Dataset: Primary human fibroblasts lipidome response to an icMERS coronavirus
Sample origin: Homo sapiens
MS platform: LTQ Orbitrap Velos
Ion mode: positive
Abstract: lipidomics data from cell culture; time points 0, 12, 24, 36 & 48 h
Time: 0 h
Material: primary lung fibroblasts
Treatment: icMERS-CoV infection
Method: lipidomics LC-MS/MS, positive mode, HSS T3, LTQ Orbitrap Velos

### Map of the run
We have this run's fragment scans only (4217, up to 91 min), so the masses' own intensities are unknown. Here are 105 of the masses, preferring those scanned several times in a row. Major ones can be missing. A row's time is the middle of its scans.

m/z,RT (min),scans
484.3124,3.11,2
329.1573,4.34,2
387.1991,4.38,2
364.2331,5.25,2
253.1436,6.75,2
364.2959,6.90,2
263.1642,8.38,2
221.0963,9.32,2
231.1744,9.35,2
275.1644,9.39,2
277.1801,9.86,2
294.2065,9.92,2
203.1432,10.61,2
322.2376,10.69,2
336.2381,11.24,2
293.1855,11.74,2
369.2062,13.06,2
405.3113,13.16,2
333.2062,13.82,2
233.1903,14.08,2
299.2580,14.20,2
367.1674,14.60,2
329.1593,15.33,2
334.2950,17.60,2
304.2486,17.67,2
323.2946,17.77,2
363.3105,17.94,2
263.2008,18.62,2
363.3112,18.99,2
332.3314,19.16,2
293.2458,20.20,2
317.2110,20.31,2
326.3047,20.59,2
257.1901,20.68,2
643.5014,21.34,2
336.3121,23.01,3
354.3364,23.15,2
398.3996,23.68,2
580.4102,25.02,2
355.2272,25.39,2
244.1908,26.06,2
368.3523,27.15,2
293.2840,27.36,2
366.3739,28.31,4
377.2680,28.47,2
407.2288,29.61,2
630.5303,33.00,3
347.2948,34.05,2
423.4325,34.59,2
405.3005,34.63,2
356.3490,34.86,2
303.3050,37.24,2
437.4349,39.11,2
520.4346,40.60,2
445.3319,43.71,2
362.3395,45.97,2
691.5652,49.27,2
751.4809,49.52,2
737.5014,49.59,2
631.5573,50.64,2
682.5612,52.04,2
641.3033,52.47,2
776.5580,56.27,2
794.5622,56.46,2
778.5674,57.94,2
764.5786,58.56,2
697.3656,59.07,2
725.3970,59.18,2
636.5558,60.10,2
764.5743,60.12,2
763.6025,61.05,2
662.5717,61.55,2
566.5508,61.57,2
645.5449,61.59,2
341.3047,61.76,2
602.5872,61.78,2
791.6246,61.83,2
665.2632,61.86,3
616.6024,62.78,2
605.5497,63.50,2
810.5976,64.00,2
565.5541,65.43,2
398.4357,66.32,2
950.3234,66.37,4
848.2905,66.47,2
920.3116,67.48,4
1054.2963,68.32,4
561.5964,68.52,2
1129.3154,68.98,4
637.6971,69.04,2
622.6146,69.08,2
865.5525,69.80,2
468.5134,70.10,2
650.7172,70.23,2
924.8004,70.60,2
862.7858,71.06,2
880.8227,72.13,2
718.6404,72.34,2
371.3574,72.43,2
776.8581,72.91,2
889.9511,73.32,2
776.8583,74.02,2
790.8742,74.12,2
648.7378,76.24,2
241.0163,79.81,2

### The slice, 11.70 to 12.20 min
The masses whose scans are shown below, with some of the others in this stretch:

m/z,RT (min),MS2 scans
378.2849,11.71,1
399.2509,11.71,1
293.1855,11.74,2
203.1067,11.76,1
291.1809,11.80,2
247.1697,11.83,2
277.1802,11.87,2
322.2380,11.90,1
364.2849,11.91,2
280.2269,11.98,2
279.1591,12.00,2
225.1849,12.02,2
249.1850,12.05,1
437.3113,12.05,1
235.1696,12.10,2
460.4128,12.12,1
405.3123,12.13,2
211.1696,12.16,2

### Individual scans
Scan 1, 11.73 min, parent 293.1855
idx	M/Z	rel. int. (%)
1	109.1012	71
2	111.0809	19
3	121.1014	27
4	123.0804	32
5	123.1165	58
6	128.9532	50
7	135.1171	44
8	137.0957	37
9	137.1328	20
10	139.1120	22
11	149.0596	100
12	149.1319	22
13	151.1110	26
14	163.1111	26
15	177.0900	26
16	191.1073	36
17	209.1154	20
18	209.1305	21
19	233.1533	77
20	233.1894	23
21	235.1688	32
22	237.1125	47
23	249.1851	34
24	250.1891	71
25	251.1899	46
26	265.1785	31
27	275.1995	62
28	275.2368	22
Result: Likely formula C16H24N2O3 ([M+H]+, ion C16H25N2O3+). A better scan would help confirm this. Confidence 0.75.
Annotated peaks:
m/z 109.1012 C8H13+
m/z 111.0809 C7H11O+
m/z 121.1014 C9H13+
m/z 123.0804 C8H11O+
m/z 123.1165 C9H15+
m/z 135.1171 C10H15+
m/z 137.0957 C9H13O+
m/z 137.1328 C10H17+
m/z 139.1120 C9H15O+
m/z 149.0596 C9H9O2+
m/z 149.1319 C11H17+
m/z 151.1110 C10H15O+
m/z 163.1111 C11H15O+
m/z 191.1073 C12H15O2+
m/z 233.1533 C15H21O2+ (CH4N2O lost)
m/z 235.1688 C15H23O2+ (CH2N2O lost)

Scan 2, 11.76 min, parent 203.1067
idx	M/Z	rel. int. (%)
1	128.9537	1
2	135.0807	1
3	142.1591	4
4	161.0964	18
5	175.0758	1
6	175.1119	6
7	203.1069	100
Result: Best ion formula, uncertain: C13H15O2+. Confidence 0.86.
Annotated peaks:
m/z 135.0807 C9H11O+ (C4H4O lost)
m/z 161.0964 C11H13O+ (C2H2O lost)
m/z 175.0758 C11H11O2+ (C2H4 lost)
m/z 175.1119 C12H15O+ (CO lost)
m/z 203.1069 C13H15O2+ (precursor)

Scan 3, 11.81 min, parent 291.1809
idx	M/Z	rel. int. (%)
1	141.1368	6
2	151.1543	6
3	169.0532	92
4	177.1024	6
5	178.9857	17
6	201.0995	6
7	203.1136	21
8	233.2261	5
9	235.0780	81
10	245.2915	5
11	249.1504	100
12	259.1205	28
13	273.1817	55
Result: Best ion formula, uncertain: C14H27O6+. Another ion of the same compound would help confirm this. Some main peaks are unassigned, so the spectrum may be mixed.

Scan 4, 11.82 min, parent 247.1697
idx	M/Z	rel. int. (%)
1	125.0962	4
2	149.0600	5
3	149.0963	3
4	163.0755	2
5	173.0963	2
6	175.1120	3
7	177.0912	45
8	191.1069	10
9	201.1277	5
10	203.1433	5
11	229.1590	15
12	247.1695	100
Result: The ion is C16H23O2+. Confidence 1.00.
Annotated peaks:
m/z 125.0962 C8H13O+
m/z 149.0600 C9H9O2+ (C7H14 lost)
m/z 149.0963 C10H13O+ (C6H10O lost)
m/z 163.0755 C10H11O2+ (C6H12 lost)
m/z 173.0963 C12H13O+ (C4H10O lost)
m/z 175.1120 C12H15O+ (C4H8O lost)
m/z 177.0912 C11H13O2+ (C5H10 lost)
m/z 191.1069 C12H15O2+ (C4H8 lost)
m/z 201.1277 C14H17O+ (C2H6O lost)
m/z 203.1433 C14H19O+ (C2H4O lost)
m/z 229.1590 C16H21O+ (H2O lost)
m/z 247.1695 C16H23O2+ (precursor)

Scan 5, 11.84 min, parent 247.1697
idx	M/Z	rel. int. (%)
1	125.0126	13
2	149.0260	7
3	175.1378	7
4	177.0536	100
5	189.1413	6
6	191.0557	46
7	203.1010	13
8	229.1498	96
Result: The ion is C16H23O2+. A better scan would help confirm this. Some main peaks are unassigned, so the spectrum may be mixed.

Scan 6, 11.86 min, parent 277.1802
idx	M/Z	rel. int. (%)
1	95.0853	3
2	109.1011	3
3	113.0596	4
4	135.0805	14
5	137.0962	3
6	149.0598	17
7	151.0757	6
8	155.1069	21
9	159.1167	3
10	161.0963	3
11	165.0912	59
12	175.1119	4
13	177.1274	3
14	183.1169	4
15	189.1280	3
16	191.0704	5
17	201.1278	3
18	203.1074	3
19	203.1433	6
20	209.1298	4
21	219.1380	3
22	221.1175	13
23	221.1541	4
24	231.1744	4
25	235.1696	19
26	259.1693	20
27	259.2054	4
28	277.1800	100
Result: The ion is C17H25O3+. Confidence 0.98.
Annotated peaks:
m/z 95.0853 C7H11+
m/z 109.1011 C8H13+
m/z 113.0596 C6H9O2+
m/z 135.0805 C9H11O+
m/z 137.0962 C9H13O+
m/z 149.0598 C9H9O2+
m/z 151.0757 C9H11O2+
m/z 155.1069 C9H15O2+
m/z 159.1167 C12H15+
m/z 161.0963 C11H13O+
m/z 165.0912 C10H13O2+
m/z 175.1119 C12H15O+
m/z 177.1274 C12H17O+
m/z 183.1169 C14H15+
m/z 189.1280 C13H17O+ (C4H8O2 lost)
m/z 191.0704 C11H11O3+ (C6H14 lost)
m/z 201.1278 C14H17O+ (C3H8O2 lost)
m/z 203.1074 C13H15O2+ (C4H10O lost)
m/z 203.1433 C14H19O+ (C3H6O2 lost)
m/z 219.1380 C14H19O2+ (C3H6O lost)
m/z 221.1175 C13H17O3+ (C4H8 lost)
m/z 221.1541 C14H21O2+ (C3H4O lost)
m/z 231.1744 C16H23O+ (CH2O2 lost)
m/z 235.1696 C15H23O2+ (C2H2O lost)
m/z 259.1693 C17H23O2+ (H2O lost)
m/z 277.1800 C17H25O3+ (precursor)

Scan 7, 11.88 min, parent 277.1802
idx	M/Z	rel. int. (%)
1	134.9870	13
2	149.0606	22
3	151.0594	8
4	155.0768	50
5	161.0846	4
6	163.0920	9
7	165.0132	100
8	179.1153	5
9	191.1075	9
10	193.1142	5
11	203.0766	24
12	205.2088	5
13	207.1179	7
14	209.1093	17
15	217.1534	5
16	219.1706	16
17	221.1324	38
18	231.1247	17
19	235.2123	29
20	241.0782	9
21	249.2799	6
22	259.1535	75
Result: The ion is C17H25O3+. A better scan would help confirm this. Some main peaks are unassigned, so the spectrum may be mixed.

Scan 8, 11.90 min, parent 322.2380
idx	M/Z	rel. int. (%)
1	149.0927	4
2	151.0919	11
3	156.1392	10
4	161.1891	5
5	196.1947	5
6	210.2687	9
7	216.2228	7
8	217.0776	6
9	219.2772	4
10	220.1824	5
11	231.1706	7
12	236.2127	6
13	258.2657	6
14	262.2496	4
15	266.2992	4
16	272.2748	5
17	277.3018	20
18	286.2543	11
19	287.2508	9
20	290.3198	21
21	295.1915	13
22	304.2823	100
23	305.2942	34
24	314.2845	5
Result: Best ion formula, uncertain: C19H32NO3+. Some main peaks are unassigned, so the spectrum may be mixed.

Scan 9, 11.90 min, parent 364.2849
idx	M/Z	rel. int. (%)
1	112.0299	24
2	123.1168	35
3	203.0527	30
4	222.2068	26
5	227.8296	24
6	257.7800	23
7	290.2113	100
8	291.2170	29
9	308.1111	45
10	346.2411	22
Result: Best ion formula, uncertain: C22H38NO3+.

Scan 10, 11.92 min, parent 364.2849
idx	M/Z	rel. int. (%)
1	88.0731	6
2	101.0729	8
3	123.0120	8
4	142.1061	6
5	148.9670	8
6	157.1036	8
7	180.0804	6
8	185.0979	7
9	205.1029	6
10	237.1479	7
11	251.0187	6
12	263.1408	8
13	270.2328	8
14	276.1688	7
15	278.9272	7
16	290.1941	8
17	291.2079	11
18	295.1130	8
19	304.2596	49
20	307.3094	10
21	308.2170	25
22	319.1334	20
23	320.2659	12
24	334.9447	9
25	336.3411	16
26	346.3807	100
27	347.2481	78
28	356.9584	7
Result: Best ion formula, uncertain: C22H38NO3+. Some main peaks are unassigned, so the spectrum may be mixed.

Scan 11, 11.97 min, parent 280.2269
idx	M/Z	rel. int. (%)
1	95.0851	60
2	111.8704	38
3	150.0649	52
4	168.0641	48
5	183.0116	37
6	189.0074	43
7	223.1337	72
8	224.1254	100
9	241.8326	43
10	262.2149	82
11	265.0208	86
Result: Best ion formula, uncertain: C17H30NO2+.

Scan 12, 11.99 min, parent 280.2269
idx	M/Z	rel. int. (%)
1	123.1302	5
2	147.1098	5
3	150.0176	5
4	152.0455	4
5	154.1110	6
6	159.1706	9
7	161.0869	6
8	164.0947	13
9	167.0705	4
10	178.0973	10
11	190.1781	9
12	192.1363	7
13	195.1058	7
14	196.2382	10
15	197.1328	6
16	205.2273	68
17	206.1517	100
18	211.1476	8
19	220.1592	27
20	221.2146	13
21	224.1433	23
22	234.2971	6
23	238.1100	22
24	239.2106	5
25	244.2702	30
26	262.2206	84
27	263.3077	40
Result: Likely formula C17H29NO2 ([M+H]+, ion C17H30NO2+). Some main peaks are unassigned, so the spectrum may be mixed.

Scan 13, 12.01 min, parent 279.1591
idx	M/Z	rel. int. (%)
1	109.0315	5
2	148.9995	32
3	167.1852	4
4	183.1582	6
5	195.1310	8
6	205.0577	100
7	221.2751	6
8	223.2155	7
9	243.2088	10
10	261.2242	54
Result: The ion is C16H23O4+. A better scan would help confirm this. Some main peaks are unassigned, so the spectrum may be mixed.

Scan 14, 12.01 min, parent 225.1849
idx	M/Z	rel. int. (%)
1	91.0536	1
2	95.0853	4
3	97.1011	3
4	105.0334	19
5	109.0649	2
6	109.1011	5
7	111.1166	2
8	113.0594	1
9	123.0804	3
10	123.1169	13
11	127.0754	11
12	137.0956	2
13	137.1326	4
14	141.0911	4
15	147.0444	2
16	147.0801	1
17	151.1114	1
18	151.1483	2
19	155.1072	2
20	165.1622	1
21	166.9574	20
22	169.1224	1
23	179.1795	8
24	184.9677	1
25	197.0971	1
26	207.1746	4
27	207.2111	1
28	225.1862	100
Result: Likely formula C14H24O2 ([M+H]+, ion C14H25O2+). Confidence 0.96.
Annotated peaks:
m/z 91.0536 C7H7+
m/z 95.0853 C7H11+
m/z 97.1011 C7H13+
m/z 109.0649 C7H9O+
m/z 109.1011 C8H13+
m/z 111.1166 C8H15+
m/z 113.0594 C6H9O2+
m/z 123.0804 C8H11O+
m/z 123.1169 C9H15+
m/z 127.0754 C7H11O2+ (C7H14 lost)
m/z 137.0956 C9H13O+ (C5H12O lost)
m/z 137.1326 C10H17+ (C4H8O2 lost)
m/z 141.0911 C8H13O2+ (C6H12 lost)
m/z 151.1114 C10H15O+ (C4H10O lost)
m/z 151.1483 C11H19+ (C3H6O2 lost)
m/z 155.1072 C9H15O2+ (C5H10 lost)
m/z 169.1224 C10H17O2+ (C4H8 lost)
m/z 179.1795 C13H23+ (CH2O2 lost)
m/z 207.1746 C14H23O+ (H2O lost)
m/z 225.1862 C14H25O2+ (precursor)

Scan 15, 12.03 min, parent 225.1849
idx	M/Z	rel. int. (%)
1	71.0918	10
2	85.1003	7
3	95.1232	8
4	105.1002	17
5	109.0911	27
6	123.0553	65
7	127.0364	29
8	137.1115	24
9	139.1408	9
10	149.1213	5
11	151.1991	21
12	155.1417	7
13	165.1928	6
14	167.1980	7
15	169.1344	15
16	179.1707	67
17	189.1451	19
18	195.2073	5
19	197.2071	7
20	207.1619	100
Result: The ion is C14H25O2+. A better scan would help confirm this. Some main peaks are unassigned, so the spectrum may be mixed.

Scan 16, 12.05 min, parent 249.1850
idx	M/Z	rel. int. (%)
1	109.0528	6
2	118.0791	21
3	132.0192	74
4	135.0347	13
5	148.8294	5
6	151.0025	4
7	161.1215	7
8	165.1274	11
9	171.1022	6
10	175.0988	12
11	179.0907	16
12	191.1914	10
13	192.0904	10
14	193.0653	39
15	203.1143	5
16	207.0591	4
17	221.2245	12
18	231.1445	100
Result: The ion is C16H25O2+. A better scan would help confirm this. Some main peaks are unassigned, so the spectrum may be mixed.

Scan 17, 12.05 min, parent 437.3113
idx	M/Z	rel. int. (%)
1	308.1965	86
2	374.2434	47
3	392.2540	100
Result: Best ion formula, uncertain: C23H41N4O4+. Confidence 0.54.
Annotated peaks:
m/z 308.1965 C16H26N3O3+
m/z 374.2434 C21H32N3O3+
m/z 392.2540 C21H34N3O4+ (C2H7N lost)

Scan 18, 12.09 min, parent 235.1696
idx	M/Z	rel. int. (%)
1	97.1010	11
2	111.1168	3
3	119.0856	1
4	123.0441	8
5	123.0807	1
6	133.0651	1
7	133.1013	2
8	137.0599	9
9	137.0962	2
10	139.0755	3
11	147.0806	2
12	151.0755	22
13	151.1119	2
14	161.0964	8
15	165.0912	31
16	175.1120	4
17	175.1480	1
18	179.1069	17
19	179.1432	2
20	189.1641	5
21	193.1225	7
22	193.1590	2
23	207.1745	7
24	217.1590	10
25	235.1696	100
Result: Likely formula C15H22O2 ([M+H]+, ion C15H23O2+). Confidence 0.94.
Annotated peaks:
m/z 97.1010 C7H13+
m/z 111.1168 C8H15+
m/z 119.0856 C9H11+
m/z 123.0441 C7H7O2+
m/z 123.0807 C8H11O+
m/z 133.0651 C9H9O+
m/z 133.1013 C10H13+
m/z 137.0599 C8H9O2+ (C7H14 lost)
m/z 137.0962 C9H13O+ (C6H10O lost)
m/z 139.0755 C8H11O2+ (C7H12 lost)
m/z 147.0806 C10H11O+ (C5H12O lost)
m/z 151.0755 C9H11O2+ (C6H12 lost)
m/z 151.1119 C10H15O+ (C5H8O lost)
m/z 161.0964 C11H13O+ (C4H10O lost)
m/z 165.0912 C10H13O2+ (C5H10 lost)
m/z 175.1120 C12H15O+ (C3H8O lost)
m/z 175.1480 C13H19+ (C2H4O2 lost)
m/z 179.1069 C11H15O2+ (C4H8 lost)
m/z 179.1432 C12H19O+ (C3H4O lost)
m/z 189.1641 C14H21+ (CH2O2 lost)
m/z 193.1225 C12H17O2+ (C3H6 lost)
m/z 193.1590 C13H21O+ (C2H2O lost)
m/z 207.1745 C14H23O+ (CO lost)
m/z 217.1590 C15H21O+ (H2O lost)
m/z 235.1696 C15H23O2+ (precursor)

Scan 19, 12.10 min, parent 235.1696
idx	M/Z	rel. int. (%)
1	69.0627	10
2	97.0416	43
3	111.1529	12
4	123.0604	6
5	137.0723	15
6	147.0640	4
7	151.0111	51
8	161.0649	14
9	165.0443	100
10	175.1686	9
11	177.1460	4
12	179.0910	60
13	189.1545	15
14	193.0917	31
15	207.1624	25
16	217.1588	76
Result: The ion is C15H23O2+. A better scan would help confirm this. Some main peaks are unassigned, so the spectrum may be mixed.

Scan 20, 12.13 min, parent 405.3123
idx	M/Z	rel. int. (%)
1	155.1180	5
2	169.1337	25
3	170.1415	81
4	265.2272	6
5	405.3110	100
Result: Candidate ion formulas, none certain: C24H41N2O3+ 0.81. Top candidate: [M+H]+ of C24H40N2O3. Assuming C24H41N2O3+: peaks explained: 265.2272 C16H29N2O+, 169.1337 C9H17N2O+, 155.1180 C8H15N2O+.

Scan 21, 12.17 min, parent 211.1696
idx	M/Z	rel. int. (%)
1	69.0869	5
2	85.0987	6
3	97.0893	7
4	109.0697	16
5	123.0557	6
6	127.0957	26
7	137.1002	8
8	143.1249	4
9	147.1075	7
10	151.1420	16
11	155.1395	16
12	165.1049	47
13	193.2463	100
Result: The ion is C13H23O2+. A better scan would help confirm this. Some main peaks are unassigned, so the spectrum may be mixed.

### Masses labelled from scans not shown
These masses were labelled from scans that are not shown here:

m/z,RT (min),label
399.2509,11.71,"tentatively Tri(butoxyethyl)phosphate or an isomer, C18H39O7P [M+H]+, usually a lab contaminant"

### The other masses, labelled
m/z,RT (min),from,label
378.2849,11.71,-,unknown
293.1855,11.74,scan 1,probably C16H24N2O3 [M+H]+
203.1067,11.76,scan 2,tentatively C13H15O2+
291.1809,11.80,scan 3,tentatively C14H27O6+ (the spectrum may be mixed)
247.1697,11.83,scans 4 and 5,C16H23O2+
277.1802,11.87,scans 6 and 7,C17H25O3+
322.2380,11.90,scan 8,tentatively C19H32NO3+ (the spectrum may be mixed)
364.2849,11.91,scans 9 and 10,tentatively C22H38NO3+
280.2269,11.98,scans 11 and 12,probably C17H29NO2 [M+H]+ (the spectrum may be mixed)
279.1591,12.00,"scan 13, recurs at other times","probably C16H23O4+ (the spectrum may be mixed) (perhaps background, or a peak's tail)"
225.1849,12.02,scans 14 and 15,probably C14H24O2 [M+H]+
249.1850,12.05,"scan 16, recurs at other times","probably C16H25O2+ (the spectrum may be mixed) (perhaps background, or a peak's tail)"
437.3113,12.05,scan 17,tentatively C23H41N4O4+
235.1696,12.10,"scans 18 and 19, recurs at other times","probably C15H22O2 [M+H]+ (perhaps background, or a peak's tail)"
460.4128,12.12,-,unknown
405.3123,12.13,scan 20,unknown
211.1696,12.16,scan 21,probably C13H23O2+ (the spectrum may be mixed)